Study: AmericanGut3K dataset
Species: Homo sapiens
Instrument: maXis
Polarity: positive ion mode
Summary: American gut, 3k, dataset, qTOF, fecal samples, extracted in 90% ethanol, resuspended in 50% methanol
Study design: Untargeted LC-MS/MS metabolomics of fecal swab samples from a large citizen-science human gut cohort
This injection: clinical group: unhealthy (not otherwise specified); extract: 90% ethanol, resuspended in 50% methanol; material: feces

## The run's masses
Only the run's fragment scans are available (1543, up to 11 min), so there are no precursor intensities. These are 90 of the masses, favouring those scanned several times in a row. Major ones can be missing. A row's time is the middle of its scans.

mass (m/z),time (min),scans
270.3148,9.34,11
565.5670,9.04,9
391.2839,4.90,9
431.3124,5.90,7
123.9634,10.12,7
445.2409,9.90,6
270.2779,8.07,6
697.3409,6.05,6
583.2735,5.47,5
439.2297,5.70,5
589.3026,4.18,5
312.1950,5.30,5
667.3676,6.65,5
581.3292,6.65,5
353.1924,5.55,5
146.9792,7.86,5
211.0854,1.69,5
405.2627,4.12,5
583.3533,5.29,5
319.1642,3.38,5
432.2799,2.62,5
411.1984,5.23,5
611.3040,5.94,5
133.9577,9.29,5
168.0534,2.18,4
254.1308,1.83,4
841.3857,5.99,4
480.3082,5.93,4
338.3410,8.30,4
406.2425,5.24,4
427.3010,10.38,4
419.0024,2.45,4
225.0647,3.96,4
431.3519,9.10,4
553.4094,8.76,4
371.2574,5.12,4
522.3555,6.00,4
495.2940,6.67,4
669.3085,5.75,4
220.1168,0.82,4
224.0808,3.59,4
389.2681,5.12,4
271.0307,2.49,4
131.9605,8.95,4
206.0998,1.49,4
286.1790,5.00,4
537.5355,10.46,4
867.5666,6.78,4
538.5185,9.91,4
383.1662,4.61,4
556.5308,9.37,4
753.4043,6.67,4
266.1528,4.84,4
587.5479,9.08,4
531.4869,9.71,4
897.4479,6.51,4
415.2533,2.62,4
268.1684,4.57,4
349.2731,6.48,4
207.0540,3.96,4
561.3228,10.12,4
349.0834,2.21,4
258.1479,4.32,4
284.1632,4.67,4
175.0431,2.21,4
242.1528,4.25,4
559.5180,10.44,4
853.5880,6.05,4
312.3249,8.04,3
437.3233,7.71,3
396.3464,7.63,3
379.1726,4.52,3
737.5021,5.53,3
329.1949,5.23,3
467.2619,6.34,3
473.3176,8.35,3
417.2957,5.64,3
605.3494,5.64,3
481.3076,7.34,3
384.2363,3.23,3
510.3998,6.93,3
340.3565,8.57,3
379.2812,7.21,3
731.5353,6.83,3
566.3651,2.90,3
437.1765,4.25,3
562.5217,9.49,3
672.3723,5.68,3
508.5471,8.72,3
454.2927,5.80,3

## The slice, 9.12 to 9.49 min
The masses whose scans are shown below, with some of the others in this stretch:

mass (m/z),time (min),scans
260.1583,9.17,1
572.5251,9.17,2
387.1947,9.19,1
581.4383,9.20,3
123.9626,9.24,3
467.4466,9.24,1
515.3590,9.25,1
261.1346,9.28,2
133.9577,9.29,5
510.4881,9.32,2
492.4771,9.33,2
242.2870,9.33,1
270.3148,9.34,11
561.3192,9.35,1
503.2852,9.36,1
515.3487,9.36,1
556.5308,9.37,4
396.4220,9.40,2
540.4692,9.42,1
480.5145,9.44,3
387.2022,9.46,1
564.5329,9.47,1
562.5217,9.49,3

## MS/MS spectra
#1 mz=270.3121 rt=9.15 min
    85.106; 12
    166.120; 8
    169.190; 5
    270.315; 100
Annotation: Ion formula C18H40N+; adduct and structure open. A better scan would help confirm this.

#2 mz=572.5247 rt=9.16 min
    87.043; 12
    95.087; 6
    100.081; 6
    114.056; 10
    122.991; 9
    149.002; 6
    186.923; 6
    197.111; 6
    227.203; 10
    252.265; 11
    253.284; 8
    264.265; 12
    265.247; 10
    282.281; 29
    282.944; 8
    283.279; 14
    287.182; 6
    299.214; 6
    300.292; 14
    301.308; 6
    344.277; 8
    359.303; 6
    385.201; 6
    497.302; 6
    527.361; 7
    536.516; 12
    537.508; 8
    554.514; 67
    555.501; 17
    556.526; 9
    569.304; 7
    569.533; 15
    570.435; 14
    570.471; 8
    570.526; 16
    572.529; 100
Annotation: Precursor loses H2O to 554.514. Small ions: 87.043 C4H7O2+.

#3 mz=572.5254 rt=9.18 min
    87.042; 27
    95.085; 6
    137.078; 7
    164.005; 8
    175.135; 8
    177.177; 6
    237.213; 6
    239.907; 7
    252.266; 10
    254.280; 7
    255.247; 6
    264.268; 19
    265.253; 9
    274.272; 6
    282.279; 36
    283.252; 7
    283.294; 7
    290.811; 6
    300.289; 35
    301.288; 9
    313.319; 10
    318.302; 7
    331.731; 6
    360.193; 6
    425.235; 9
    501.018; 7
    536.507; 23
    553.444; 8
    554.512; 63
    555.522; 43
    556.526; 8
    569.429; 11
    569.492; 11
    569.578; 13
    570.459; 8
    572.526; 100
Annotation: Ion formula probably C34H70NO5+.
Assigned peaks: 95.085 C7H11+; 137.078 C5H13O4+; 252.266 C17H34N+; 254.280 C17H36N+; 264.268 C18H34N+; 265.253 C18H33O+; 274.272 C16H36NO2+; 282.279 C18H36NO+; 300.289 C18H38NO2+; 301.288 C22H37+; 554.512 C34H68NO4+ (loss of H2O); 572.526 precursor

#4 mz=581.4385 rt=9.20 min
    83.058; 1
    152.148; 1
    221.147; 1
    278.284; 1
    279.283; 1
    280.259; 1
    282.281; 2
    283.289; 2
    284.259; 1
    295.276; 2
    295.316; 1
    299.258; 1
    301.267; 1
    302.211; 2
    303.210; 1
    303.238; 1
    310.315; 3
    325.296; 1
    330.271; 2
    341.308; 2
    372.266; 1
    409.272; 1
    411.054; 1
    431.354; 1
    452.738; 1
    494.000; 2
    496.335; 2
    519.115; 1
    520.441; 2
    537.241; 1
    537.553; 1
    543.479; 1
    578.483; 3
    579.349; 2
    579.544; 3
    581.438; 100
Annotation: Ion formula probably C32H62NaO7+. A better scan would help confirm this.

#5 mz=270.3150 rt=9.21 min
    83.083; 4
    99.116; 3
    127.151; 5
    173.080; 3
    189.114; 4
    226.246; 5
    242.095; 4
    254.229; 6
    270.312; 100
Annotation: Ion formula probably C18H40N+.

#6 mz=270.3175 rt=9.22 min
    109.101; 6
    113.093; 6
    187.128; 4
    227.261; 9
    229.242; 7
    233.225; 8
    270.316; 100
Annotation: Ion formula probably C18H40N+. A better scan would help confirm this.

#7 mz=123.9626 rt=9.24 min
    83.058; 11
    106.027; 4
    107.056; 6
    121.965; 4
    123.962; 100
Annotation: Reads as inorganic or metal-containing ion. A better scan would help confirm this.

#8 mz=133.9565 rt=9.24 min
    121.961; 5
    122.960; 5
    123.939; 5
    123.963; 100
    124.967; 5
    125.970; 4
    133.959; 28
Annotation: Reads as inorganic or metal-containing ion. A better scan would help confirm this.

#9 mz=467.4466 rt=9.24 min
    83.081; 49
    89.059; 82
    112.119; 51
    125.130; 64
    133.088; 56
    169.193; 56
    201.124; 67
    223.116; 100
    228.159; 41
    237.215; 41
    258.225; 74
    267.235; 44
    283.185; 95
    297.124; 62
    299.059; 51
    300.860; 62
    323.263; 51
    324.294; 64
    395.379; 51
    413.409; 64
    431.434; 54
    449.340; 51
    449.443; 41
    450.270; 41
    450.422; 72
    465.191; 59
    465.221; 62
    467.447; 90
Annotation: Ion formula C30H59O3+; adduct and structure open. A better scan would help confirm this.

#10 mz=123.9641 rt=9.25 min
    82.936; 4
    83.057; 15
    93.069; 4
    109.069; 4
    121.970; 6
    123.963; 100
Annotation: Reads as inorganic or metal-containing ion. A better scan would help confirm this.

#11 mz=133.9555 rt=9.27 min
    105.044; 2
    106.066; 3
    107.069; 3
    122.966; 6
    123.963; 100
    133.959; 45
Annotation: Reads as inorganic or metal-containing ion. A better scan would help confirm this.

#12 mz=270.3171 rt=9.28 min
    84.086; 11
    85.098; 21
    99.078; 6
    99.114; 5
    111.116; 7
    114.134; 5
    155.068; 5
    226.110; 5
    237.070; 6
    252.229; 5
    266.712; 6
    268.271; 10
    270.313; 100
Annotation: Ion formula C18H40N+; adduct and structure open. A better scan would help confirm this.

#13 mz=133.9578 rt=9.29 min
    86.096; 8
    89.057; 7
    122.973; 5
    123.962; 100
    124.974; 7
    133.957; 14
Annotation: Reads as inorganic or metal-containing ion. A better scan would help confirm this.

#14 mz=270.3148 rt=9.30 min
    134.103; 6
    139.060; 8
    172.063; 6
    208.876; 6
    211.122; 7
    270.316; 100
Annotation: Ion formula probably C18H40N+.

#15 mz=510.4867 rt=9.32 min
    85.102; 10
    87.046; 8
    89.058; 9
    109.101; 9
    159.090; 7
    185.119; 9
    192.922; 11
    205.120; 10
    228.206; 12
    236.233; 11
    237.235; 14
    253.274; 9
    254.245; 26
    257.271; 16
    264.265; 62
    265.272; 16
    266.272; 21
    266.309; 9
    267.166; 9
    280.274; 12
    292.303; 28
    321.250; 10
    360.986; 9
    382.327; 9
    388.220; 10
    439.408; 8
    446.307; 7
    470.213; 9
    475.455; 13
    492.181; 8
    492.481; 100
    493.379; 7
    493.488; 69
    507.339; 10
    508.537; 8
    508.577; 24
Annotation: Ion formula C32H64NO3+; adduct and structure open.

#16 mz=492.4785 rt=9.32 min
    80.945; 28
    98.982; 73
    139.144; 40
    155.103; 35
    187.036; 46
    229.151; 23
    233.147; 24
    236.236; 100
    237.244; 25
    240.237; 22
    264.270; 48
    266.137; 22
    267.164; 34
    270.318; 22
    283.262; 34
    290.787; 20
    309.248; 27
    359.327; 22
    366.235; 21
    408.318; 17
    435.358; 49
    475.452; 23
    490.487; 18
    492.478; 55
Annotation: Ion formula C32H62NO2+; adduct and structure open. A better scan would help confirm this. Much of the strong signal is not assigned to this ion.

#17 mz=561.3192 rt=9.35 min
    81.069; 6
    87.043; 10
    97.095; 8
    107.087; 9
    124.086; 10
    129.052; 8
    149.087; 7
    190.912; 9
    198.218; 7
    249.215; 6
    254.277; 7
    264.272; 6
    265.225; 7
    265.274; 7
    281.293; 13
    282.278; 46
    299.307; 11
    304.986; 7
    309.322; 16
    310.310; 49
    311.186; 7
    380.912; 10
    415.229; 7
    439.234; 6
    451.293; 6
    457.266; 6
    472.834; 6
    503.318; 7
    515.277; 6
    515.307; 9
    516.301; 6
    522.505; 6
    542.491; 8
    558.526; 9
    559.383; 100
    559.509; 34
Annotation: Small ions: 87.043 C4H7O2+, 81.069 C6H9+.

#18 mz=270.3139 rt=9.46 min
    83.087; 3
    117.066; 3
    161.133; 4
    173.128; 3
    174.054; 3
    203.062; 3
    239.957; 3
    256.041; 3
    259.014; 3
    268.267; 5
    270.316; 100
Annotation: Ion formula probably C18H40N+. A better scan would help confirm this.

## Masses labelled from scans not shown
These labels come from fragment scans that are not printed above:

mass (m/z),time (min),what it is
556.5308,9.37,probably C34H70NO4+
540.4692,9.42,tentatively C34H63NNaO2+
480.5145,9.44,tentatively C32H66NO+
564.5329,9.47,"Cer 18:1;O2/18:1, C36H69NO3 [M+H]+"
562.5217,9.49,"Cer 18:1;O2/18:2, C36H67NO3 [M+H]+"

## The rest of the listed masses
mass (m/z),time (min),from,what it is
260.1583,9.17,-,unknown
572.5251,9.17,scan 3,tentatively C34H70NO5+
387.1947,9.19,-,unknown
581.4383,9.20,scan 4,tentatively C32H62NaO7+
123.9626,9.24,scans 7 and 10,probably an inorganic or metal-containing ion
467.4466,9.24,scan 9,probably C30H59O3+
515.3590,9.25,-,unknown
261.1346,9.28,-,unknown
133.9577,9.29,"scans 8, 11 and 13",probably an inorganic or metal-containing ion
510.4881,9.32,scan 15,probably C32H64NO3+
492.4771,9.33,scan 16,probably C32H62NO2+ (the spectrum may be mixed)
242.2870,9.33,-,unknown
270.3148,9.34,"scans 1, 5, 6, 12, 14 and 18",probably C18H40N+
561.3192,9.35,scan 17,unknown
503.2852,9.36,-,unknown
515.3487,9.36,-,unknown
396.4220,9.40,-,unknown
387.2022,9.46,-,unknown